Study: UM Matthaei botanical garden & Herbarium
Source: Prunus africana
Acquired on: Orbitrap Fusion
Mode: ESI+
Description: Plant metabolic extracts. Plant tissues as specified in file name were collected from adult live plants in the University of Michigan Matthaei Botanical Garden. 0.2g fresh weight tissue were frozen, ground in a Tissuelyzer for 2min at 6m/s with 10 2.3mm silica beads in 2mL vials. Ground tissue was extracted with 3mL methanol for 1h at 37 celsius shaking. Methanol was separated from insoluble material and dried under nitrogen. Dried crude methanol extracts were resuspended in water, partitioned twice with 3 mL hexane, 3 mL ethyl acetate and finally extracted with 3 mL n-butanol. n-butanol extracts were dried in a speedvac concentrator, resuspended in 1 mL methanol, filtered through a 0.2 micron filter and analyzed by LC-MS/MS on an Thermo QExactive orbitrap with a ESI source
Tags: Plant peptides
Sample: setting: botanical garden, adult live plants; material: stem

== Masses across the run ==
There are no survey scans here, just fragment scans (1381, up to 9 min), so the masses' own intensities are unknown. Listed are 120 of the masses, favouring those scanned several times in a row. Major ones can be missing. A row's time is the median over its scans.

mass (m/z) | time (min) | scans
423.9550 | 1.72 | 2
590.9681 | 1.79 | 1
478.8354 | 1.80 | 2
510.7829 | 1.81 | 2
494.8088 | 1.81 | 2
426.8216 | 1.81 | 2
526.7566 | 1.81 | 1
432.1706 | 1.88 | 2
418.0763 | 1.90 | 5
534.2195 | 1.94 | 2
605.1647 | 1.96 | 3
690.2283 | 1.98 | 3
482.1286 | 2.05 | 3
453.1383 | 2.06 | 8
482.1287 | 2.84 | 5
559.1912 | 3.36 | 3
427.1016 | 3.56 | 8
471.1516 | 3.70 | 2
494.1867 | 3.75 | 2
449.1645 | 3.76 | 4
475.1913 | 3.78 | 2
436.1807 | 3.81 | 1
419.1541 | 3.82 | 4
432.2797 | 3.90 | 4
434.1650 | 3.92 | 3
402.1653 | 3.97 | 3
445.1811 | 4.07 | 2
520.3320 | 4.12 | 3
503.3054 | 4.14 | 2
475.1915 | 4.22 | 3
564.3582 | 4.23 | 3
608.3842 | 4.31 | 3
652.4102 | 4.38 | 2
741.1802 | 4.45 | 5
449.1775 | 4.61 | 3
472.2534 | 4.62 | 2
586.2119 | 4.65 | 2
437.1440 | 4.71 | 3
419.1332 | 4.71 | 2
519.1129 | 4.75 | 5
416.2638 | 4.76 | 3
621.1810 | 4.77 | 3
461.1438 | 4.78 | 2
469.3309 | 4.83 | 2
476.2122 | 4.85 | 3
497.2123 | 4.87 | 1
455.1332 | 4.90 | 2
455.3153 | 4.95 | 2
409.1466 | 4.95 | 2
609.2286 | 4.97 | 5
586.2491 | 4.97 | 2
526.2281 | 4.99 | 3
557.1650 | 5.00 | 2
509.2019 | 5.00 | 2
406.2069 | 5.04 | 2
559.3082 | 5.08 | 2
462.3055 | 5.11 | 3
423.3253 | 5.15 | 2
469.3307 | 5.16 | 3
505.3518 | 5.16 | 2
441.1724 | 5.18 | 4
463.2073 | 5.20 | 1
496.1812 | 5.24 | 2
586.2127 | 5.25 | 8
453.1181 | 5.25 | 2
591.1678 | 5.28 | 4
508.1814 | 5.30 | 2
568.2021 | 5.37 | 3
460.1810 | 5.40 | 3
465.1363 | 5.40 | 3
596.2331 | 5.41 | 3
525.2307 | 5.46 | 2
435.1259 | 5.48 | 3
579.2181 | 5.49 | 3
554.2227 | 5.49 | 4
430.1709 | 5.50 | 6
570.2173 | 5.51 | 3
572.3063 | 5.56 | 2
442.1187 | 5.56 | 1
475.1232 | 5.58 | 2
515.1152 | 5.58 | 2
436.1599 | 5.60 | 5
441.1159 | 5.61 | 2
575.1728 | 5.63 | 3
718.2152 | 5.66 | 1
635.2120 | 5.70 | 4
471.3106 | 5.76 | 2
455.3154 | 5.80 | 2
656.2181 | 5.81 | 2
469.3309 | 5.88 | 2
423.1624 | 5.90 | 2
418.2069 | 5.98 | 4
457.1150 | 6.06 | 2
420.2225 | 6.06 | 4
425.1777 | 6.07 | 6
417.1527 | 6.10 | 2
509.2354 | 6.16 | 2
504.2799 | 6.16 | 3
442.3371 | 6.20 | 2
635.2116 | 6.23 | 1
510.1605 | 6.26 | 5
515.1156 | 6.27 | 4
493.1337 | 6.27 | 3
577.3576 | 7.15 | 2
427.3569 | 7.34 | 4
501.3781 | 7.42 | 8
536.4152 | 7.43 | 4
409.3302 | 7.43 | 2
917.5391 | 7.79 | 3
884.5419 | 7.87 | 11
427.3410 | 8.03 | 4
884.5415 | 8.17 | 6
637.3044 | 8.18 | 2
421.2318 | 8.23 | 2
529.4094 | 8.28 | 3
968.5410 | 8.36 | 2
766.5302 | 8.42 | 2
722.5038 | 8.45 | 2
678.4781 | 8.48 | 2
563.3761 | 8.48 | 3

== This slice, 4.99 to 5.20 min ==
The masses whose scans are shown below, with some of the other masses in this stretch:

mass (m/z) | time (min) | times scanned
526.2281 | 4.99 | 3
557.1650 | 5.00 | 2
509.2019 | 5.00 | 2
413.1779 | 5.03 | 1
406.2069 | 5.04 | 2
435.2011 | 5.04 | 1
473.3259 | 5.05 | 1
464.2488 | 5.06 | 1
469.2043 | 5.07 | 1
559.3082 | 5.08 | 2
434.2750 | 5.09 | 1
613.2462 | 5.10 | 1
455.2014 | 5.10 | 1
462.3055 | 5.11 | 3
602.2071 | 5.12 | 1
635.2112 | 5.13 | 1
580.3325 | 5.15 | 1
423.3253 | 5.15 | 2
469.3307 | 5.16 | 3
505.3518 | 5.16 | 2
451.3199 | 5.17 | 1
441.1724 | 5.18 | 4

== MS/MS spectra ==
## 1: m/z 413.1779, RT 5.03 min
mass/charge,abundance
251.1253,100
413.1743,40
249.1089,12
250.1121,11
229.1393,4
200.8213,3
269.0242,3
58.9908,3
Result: Ion formula probably C18H30NaO9+.
Peak formulas, by exact mass: 413.1743: C18H30NaO9+ precursor; 251.1253: C12H20NaO4+; 249.1089: C12H18NaO4+

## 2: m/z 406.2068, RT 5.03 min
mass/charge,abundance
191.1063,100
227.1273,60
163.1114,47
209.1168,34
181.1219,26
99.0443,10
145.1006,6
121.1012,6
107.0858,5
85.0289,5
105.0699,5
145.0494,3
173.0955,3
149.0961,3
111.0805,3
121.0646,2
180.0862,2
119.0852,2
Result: Level 3: related to the [M+NH4]+ ion of Deoxyloganic acid (Not validated), CC1CCC2C(C(=O)O)=COC(OC3OC(CO)C(O)C(O)C3O)C12, with +C2H4 (+28.0313 Da). Likely C18H28O9, observed as [M+NH4]+. The scaffold is a hypothesis.
Peak formulas, by exact mass: 227.1273: C12H19O4+; 209.1168: C12H17O3+; 191.1063: C12H15O2+; 181.1219: C11H17O2+; 163.1114: C11H15O+; 145.1006: C11H13+; 121.1012: C9H13+; 119.0852: C9H11+; 111.0805: C7H11O+; 107.0858: C8H11+; 105.0699: C8H9+; 99.0443: C5H7O2+

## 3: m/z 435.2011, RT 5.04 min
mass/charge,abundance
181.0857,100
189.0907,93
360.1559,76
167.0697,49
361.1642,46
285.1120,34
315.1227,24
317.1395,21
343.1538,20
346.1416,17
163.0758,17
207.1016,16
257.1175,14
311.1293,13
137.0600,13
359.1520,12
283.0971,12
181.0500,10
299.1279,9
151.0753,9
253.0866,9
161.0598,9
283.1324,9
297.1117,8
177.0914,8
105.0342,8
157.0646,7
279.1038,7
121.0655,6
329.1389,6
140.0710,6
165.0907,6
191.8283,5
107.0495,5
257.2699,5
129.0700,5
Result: The ion is C23H31O8+.
Peak formulas, by exact mass: 361.1642: C20H25O6+ (C3H6O2 lost); 360.1559: C20H24O6+•; 346.1416: C19H22O6+•; 343.1538: C20H23O5+ (C3H8O3 lost); 329.1389: C19H21O5+; 317.1395: C18H21O5+; 315.1227: C18H19O5+; 299.1279: C18H19O4+; 285.1120: C17H17O4+; 283.1324: C18H19O3+; 257.1175: C16H17O3+; 207.1016: C12H15O3+; 189.0907: C12H13O2+; 181.0857: C10H13O3+; 181.0500: C9H9O4+; 177.0914: C11H13O2+; 167.0697: C9H11O3+; 165.0907: C10H13O2+; 163.0758: C10H11O2+; 161.0598: C10H9O2+; 157.0646: C11H9O+; 151.0753: C9H11O2+; 137.0600: C8H9O2+; 129.0700: C10H9+; 121.0655: C8H9O+; 107.0495: C7H7O+; 105.0342: C7H5O+

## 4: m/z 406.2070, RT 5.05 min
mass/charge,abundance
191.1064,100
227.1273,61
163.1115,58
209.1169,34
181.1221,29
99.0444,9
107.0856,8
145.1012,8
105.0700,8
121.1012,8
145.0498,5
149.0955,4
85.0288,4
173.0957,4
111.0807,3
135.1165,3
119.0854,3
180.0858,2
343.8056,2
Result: C18H32NO9+; most likely C18H28O9 as [M+NH4]+. No structure assigned.
Peak formulas, by exact mass: 227.1273: C12H19O4+; 209.1169: C12H17O3+; 191.1064: C12H15O2+; 181.1221: C11H17O2+; 163.1115: C11H15O+; 149.0955: C10H13O+; 145.1012: C11H13+; 145.0498: C6H9O4+; 121.1012: C9H13+; 107.0856: C8H11+; 105.0700: C8H9+; 99.0444: C5H7O2+
Candidates for C18H28O9 [M+NH4]+, with the chance of each: 12:4+3O fatty acyl hexoside, O=C(O)CC1CCC(=O)C1CC=CCCOC1OC(CO)C(O)C(O)C1O 6%; CC=CC(CC1C(=O)CCC1CC(=O)O)OC1OC(CO)C(O)C(O)C1O 5%; none of these 89%

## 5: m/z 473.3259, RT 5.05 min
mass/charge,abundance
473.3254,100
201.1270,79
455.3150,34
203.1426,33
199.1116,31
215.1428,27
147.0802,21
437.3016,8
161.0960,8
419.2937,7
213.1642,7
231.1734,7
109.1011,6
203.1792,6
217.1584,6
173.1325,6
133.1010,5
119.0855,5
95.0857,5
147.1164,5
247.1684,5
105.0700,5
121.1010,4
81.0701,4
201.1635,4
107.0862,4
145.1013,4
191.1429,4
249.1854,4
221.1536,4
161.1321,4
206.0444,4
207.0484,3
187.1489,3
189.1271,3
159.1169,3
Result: The ion is C29H45O5+.
Peak formulas, by exact mass: 473.3254: C29H45O5+ precursor; 455.3150: C29H43O4+ (H2O lost); 419.2937: C29H39O2+ (3 H2O lost); 249.1854: C16H25O2+; 247.1684: C16H23O2+; 221.1536: C14H21O2+; 217.1584: C15H21O+; 215.1428: C15H19O+; 213.1642: C16H21+; 203.1792: C15H23+; 203.1426: C14H19O+; 201.1635: C15H21+; 201.1270: C14H17O+; 199.1116: C14H15O+; 191.1429: C13H19O+; 189.1271: C13H17O+; 187.1489: C14H19+; 173.1325: C13H17+; 161.1321: C12H17+; 161.0960: C11H13O+; 159.1169: C12H15+; 147.1164: C11H15+; 147.0802: C10H11O+; 145.1013: C11H13+; 133.1010: C10H13+; 121.1010: C9H13+; 119.0855: C9H11+; 109.1011: C8H13+; 107.0862: C8H11+; 105.0700: C8H9+; 95.0857: C7H11+; 81.0701: C6H9+

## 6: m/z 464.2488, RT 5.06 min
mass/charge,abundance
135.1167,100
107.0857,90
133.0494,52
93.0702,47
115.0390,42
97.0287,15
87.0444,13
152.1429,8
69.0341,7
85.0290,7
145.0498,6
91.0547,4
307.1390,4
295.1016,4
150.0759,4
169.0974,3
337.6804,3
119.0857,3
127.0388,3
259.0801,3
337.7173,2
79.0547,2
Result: CC1(C)C2CC=C(COC3OC(COC4OCC(O)(CO)C4O)C(O)C(O)C3O)C1C2 or a close isomer (C21H34O10, [M+NH4]+). Class: Prenol lipids.
Peak formulas, by exact mass: 307.1390: C13H23O8+; 295.1016: C11H19O9+; 152.1429: C10H18N+; 145.0498: C6H9O4+; 135.1167: C10H15+; 133.0494: C5H9O4+; 115.0390: C5H7O3+; 107.0857: C8H11+; 97.0287: C5H5O2+; 93.0702: C7H9+; 91.0547: C7H7+; 87.0444: C4H7O2+; 85.0290: C4H5O2+; 69.0341: C4H5O+
Candidates for C21H34O10 [M+NH4]+, with the chance of each: CC1(C)C2CC=C(COC3OC(COC4OC(CO)C(O)C4O)C(O)C(O)C3O)C1C2 9%; CC1(C)C2CC=C(COC3OC(COC4OCC(O)(CO)C4O)C(O)C(O)C3O)C1C2 9%; CC1(C)C2C=C(COC3OC(COC4OCC(O)(CO)C4O)C(O)C(O)C3O)CC1C2 8%; CC1(C)C2CC=C(COC3OC(COC4OCC(O)C(O)C4O)C(O)C(O)C3O)C1C2 5%; none of these 69%

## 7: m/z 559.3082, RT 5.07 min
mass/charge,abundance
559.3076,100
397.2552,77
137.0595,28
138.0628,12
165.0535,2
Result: C26H48NaO11+; most likely C26H48O11 as [M+Na]+. No structure assigned.
Peak formulas, by exact mass: 559.3076: C26H48NaO11+ precursor; 397.2552: C20H38NaO6+; 137.0595: C8H9O2+
Candidates for C26H48O11 [M+Na]+, with the chance of each: glas#24, CC(CCCCCCCCCCCC(=O)OC1OC(CO)C(O)C(O)C1O)OC1OC(C)C(O)CC1O 13%; COC1CC(CC(CO)C(CO)CC2CCC(OC3OC(CO)C(O)C(O)C3O)C(OC)C2)CCC1O 6%; none of these 81%

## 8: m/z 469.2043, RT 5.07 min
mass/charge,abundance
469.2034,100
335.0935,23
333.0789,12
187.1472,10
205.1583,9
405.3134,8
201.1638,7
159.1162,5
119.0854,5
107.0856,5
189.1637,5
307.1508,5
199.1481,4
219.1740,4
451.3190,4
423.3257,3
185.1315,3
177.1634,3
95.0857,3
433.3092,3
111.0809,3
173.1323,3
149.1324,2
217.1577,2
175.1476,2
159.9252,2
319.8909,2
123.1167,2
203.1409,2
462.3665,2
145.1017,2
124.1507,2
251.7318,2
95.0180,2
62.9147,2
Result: Appears at about the same time as scan 6, and the two masses fit one molecule, C21H34O10, as [M+NH4]+ there and [M+Na]+ here. The ion is then C21H34NaO10+.
Peak formulas, by exact mass: 469.2034: C21H34NaO10+ precursor; 333.0789: C11H18NaO10+; 307.1508: C15H24NaO5+; 219.1740: C15H23O+; 205.1583: C14H21O+; 203.1409: C12H20NaO+; 201.1638: C15H21+; 199.1481: C15H19+; 189.1637: C14H21+; 177.1634: C13H21+; 175.1476: C13H19+; 173.1323: C13H17+; 159.1162: C12H15+; 149.1324: C11H17+; 145.1017: C11H13+; 123.1167: C9H15+; 119.0854: C9H11+; 111.0809: C7H11O+; 107.0856: C8H11+; 95.0857: C7H11+

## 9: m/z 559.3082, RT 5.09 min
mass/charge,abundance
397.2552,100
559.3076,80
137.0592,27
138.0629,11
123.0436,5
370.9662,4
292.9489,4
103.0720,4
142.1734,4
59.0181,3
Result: C26H48NaO11+; most likely C26H48O11 as [M+Na]+. No structure assigned.
Peak formulas, by exact mass: 559.3076: C26H48NaO11+ precursor; 397.2552: C20H38NaO6+; 137.0592: C8H9O2+; 123.0436: C7H7O2+
Candidates for C26H48O11 [M+Na]+, with the chance of each: glas#24, CC(CCCCCCCCCCCC(=O)OC1OC(CO)C(O)C(O)C1O)OC1OC(C)C(O)CC1O 13%; COC1CC(CC(CO)C(CO)CC2CCC(OC3OC(CO)C(O)C(O)C3O)C(OC)C2)CCC1O 6%; none of these 81%

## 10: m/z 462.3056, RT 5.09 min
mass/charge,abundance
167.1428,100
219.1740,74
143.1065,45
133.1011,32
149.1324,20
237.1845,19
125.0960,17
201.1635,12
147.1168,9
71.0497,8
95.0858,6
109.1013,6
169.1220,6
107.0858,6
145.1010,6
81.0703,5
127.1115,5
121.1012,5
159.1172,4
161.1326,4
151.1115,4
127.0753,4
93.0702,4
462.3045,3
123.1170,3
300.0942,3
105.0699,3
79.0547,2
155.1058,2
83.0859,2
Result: C23H44NO8+; most likely C23H40O8 as [M+NH4]+. No structure assigned.
Peak formulas, by exact mass: 462.3045: C23H44NO8+ precursor; 237.1845: C15H25O2+; 219.1740: C15H23O+; 201.1635: C15H21+; 169.1220: C10H17O2+; 167.1428: C11H19O+; 161.1326: C12H17+; 159.1172: C12H15+; 149.1324: C11H17+; 147.1168: C11H15+; 145.1010: C11H13+; 143.1065: C8H15O2+; 133.1011: C10H13+; 127.1115: C8H15O+; 125.0960: C8H13O+; 121.1012: C9H13+; 109.1013: C8H13+; 107.0858: C8H11+; 95.0858: C7H11+; 81.0703: C6H9+; 71.0497: C4H7O+

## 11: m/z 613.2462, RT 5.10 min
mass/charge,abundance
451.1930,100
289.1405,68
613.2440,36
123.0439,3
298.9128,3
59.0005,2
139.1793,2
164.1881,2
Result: Ion formula probably C27H42NaO14+.
Peak formulas, by exact mass: 613.2440: C27H42NaO14+ precursor; 451.1930: C21H32NaO9+; 289.1405: C15H22NaO4+

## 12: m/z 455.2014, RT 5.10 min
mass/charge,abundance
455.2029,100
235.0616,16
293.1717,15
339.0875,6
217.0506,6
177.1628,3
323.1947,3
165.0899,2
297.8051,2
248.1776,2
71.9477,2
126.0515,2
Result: Ion formula probably C24H32NaO7+. A better scan would help confirm this.

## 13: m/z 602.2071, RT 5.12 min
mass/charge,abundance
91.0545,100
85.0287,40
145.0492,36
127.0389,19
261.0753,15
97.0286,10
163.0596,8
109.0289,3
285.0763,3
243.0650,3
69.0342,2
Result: C26H36NO15+; most likely C26H32O15 as [M+NH4]+. No structure assigned.
Peak formulas, by exact mass: 261.0753: C14H13O5+; 163.0596: C6H11O5+; 145.0492: C6H9O4+; 127.0389: C6H7O3+; 97.0286: C5H5O2+; 91.0545: C7H7+; 85.0287: C4H5O2+

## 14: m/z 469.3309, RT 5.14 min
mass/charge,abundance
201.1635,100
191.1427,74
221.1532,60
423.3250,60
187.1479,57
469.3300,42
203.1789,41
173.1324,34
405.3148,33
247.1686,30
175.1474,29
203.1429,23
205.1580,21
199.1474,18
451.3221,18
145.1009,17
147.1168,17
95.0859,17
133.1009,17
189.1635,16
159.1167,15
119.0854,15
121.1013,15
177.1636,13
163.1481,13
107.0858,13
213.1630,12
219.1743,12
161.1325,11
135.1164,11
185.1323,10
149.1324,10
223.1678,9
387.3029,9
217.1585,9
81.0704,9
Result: The ion is C30H45O4+. Class: Prenol lipids.
Peak formulas, by exact mass: 469.3300: C30H45O4+ precursor; 451.3221: C30H43O3+ (H2O lost); 423.3250: C29H43O2+ (CH2O2 lost); 405.3148: C29H41O+ (CH2O2 + H2O lost); 247.1686: C16H23O2+; 221.1532: C14H21O2+; 219.1743: C15H23O+; 217.1585: C15H21O+; 213.1630: C16H21+; 205.1580: C14H21O+; 203.1789: C15H23+; 203.1429: C14H19O+; 201.1635: C15H21+; 199.1474: C15H19+; 191.1427: C13H19O+; 189.1635: C14H21+; 187.1479: C14H19+; 185.1323: C14H17+; 177.1636: C13H21+; 175.1474: C13H19+; 173.1324: C13H17+; 163.1481: C12H19+; 161.1325: C12H17+; 159.1167: C12H15+; 149.1324: C11H17+; 147.1168: C11H15+; 145.1009: C11H13+; 135.1164: C10H15+; 133.1009: C10H13+; 121.1013: C9H13+; 119.0854: C9H11+; 107.0858: C8H11+; 95.0859: C7H11+; 81.0704: C6H9+

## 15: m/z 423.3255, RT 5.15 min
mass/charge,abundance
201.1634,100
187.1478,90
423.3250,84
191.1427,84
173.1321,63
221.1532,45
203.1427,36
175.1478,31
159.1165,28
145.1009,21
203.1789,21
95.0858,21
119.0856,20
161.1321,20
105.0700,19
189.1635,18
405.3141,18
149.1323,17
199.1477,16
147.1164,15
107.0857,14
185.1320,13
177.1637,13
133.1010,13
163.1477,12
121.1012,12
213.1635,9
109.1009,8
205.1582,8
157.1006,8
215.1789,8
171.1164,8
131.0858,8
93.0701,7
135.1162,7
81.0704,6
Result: The ion is C29H43O2+.
Peak formulas, by exact mass: 423.3250: C29H43O2+ precursor; 405.3141: C29H41O+ (H2O lost); 221.1532: C14H21O2+; 215.1789: C16H23+; 213.1635: C16H21+; 205.1582: C14H21O+; 203.1789: C15H23+; 203.1427: C14H19O+; 201.1634: C15H21+; 199.1477: C15H19+; 191.1427: C13H19O+; 189.1635: C14H21+; 187.1478: C14H19+; 185.1320: C14H17+; 177.1637: C13H21+; 175.1478: C13H19+; 173.1321: C13H17+; 171.1164: C13H15+; 163.1477: C12H19+; 161.1321: C12H17+; 159.1165: C12H15+; 157.1006: C12H13+; 149.1323: C11H17+; 147.1164: C11H15+; 145.1009: C11H13+; 135.1162: C10H15+; 133.1010: C10H13+; 131.0858: C10H11+; 121.1012: C9H13+; 119.0856: C9H11+; 109.1009: C8H13+; 107.0857: C8H11+; 105.0700: C8H9+; 95.0858: C7H11+; 93.0701: C7H9+; 81.0704: C6H9+

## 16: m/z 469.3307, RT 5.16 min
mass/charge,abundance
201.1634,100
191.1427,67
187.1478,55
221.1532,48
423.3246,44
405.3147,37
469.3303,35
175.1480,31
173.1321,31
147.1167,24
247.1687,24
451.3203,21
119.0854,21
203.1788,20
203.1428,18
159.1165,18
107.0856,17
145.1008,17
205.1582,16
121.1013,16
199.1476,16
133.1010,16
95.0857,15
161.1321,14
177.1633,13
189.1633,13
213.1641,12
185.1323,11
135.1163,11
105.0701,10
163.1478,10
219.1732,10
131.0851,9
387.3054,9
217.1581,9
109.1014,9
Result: Level 3: related to the [M+H-H2O]+ ion of Asiatic Acid, CC1CCC2(C(=O)O)CCC3(C)C(=CCC4C5(C)CC(O)C(O)C(C)(CO)C5CCC43C)C2C1C, with -H2 (-2.0157 Da). That gives C30H45O4+. Treat the relationship as a lead only.
Peak formulas, by exact mass: 469.3303: C30H45O4+ precursor; 451.3203: C30H43O3+ (H2O lost); 423.3246: C29H43O2+ (CH2O2 lost); 405.3147: C29H41O+ (CH2O2 + H2O lost); 247.1687: C16H23O2+; 217.1581: C15H21O+; 213.1641: C16H21+; 205.1582: C14H21O+; 203.1788: C15H23+; 203.1428: C14H19O+; 201.1634: C15H21+; 199.1476: C15H19+; 191.1427: C13H19O+; 189.1633: C14H21+; 187.1478: C14H19+; 185.1323: C14H17+; 177.1633: C13H21+; 175.1480: C13H19+; 173.1321: C13H17+; 163.1478: C12H19+; 161.1321: C12H17+; 159.1165: C12H15+; 147.1167: C11H15+; 145.1008: C11H13+; 135.1163: C10H15+; 133.1010: C10H13+; 131.0851: C10H11+; 121.1013: C9H13+; 119.0854: C9H11+; 109.1014: C8H13+; 107.0856: C8H11+; 105.0701: C8H9+; 95.0857: C7H11+

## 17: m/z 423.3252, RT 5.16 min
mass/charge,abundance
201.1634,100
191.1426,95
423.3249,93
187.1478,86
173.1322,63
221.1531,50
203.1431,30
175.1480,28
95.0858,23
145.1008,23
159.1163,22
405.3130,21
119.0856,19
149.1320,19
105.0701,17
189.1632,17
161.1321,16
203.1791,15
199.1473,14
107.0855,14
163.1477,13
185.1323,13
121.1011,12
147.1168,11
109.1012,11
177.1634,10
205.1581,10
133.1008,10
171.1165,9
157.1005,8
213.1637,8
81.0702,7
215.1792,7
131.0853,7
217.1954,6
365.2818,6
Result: The ion is C29H43O2+.
Peak formulas, by exact mass: 423.3249: C29H43O2+ precursor; 221.1531: C14H21O2+; 217.1954: C16H25+; 215.1792: C16H23+; 213.1637: C16H21+; 205.1581: C14H21O+; 203.1791: C15H23+; 203.1431: C14H19O+; 201.1634: C15H21+; 199.1473: C15H19+; 191.1426: C13H19O+; 189.1632: C14H21+; 187.1478: C14H19+; 185.1323: C14H17+; 177.1634: C13H21+; 175.1480: C13H19+; 173.1322: C13H17+; 171.1165: C13H15+; 163.1477: C12H19+; 161.1321: C12H17+; 159.1163: C12H15+; 157.1005: C12H13+; 149.1320: C11H17+; 147.1168: C11H15+; 145.1008: C11H13+; 133.1008: C10H13+; 131.0853: C10H11+; 121.1011: C9H13+; 119.0856: C9H11+; 109.1012: C8H13+; 107.0855: C8H11+; 105.0701: C8H9+; 95.0858: C7H11+; 81.0702: C6H9+

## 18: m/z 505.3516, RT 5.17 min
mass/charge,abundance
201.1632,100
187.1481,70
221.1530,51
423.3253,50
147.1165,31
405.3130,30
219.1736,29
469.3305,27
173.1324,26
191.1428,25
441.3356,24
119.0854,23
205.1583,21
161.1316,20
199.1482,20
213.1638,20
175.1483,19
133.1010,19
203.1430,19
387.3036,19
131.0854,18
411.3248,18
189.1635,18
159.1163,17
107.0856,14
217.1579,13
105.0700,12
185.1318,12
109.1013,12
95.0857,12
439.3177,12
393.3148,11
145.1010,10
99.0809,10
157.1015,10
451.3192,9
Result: C30H49O6+; most likely C30H48O6 as [M+H]+. No structure assigned. Class: Prenol lipids.
Peak formulas, by exact mass: 469.3305: C30H45O4+ (2 H2O lost); 441.3356: C29H45O3+ (CH2O2 + H2O lost); 423.3253: C29H43O2+; 411.3248: C28H43O2+ (C2H6O4 lost); 393.3148: C28H41O+; 387.3036: C29H39+; 221.1530: C14H21O2+; 219.1736: C15H23O+; 217.1579: C15H21O+; 213.1638: C16H21+; 205.1583: C14H21O+; 203.1430: C14H19O+; 201.1632: C15H21+; 199.1482: C15H19+; 191.1428: C13H19O+; 189.1635: C14H21+; 187.1481: C14H19+; 185.1318: C14H17+; 175.1483: C13H19+; 173.1324: C13H17+; 159.1163: C12H15+; 157.1015: C12H13+; 147.1165: C11H15+; 145.1010: C11H13+; 133.1010: C10H13+; 131.0854: C10H11+; 119.0854: C9H11+; 109.1013: C8H13+; 107.0856: C8H11+; 105.0700: C8H9+; 99.0809: C6H11O+; 95.0857: C7H11+
Candidates for C30H48O6 [M+H]+, with the chance of each: Myrianthic acid, CC1CCC2(C(=O)O)CCC3(C)C(=CCC4C5(C)CC(O)C(O)C(C)(CO)C5CCC43C)C2C1(C)O 15%; Arjungenin, CC1(C)CCC2(C(=O)O)CCC3(C)C(=CCC4C5(C)CC(O)C(O)C(C)(CO)C5CCC43C)C2C1O 10%; 1,2,3,19-Tetrahydroxyurs-12-en-28-oic acid, CC1CCC2(C(=O)O)CCC3(C)C(=CCC4C5(C)C(O)C(O)C(O)C(C)(C)C5CCC43C)C2C1(C)O 4%; none of these 71%

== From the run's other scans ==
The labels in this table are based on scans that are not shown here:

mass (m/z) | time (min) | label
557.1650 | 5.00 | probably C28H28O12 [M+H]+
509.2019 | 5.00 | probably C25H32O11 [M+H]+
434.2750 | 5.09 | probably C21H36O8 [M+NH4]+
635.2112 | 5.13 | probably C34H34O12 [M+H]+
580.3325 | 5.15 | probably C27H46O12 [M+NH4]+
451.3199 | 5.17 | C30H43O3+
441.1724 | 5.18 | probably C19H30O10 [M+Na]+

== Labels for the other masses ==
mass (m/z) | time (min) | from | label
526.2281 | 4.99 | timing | probably [M+NH4]+ of the molecule that gives 509.2019 (C25H32O11)
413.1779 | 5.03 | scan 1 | tentatively C18H30NaO9+
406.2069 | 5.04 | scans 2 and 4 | probably C18H28O9 [M+NH4]+
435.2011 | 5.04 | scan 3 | C23H31O8+
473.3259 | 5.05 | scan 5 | C29H45O5+
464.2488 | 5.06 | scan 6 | CC1(C)C2CC=C(COC3OC(COC4OCC(O)(CO)C4O)C(O)C(O)C3O)C1C2 or an isomer, C21H34O10 [M+NH4]+
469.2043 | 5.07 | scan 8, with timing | probably [M+Na]+ of the molecule that gives 464.2488 (C21H34O10)
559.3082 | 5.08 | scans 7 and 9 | probably C26H48O11 [M+Na]+
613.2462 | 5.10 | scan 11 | tentatively C27H42NaO14+
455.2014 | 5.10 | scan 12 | tentatively C24H32NaO7+
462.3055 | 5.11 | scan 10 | probably C23H40O8 [M+NH4]+
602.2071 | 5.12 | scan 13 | probably C26H32O15 [M+NH4]+
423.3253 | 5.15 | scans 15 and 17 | C29H43O2+
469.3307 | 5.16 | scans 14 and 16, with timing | probably [M+H-2H2O]+ of the molecule that gives 505.3518 (C30H48O6)
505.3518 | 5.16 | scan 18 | probably C30H48O6 [M+H]+

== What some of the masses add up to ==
- At 5.00 min, 2 masses probably come from one molecule, C25H32O11: 509.2019 [M+H]+ and 526.2281 [M+NH4]+.
- At 5.06 min, 2 masses probably come from one molecule, CC1(C)C2CC=C(COC3OC(COC4OCC(O)(CO)C4O)C(O)C(O)C3O)C1C2 or an isomer (C21H34O10): 464.2488 [M+NH4]+ and 469.2043 [M+Na]+.
- At 5.16 min, 2 masses probably come from one molecule, C30H48O6: 505.3518 [M+H]+ and 469.3307 [M+H-2H2O]+.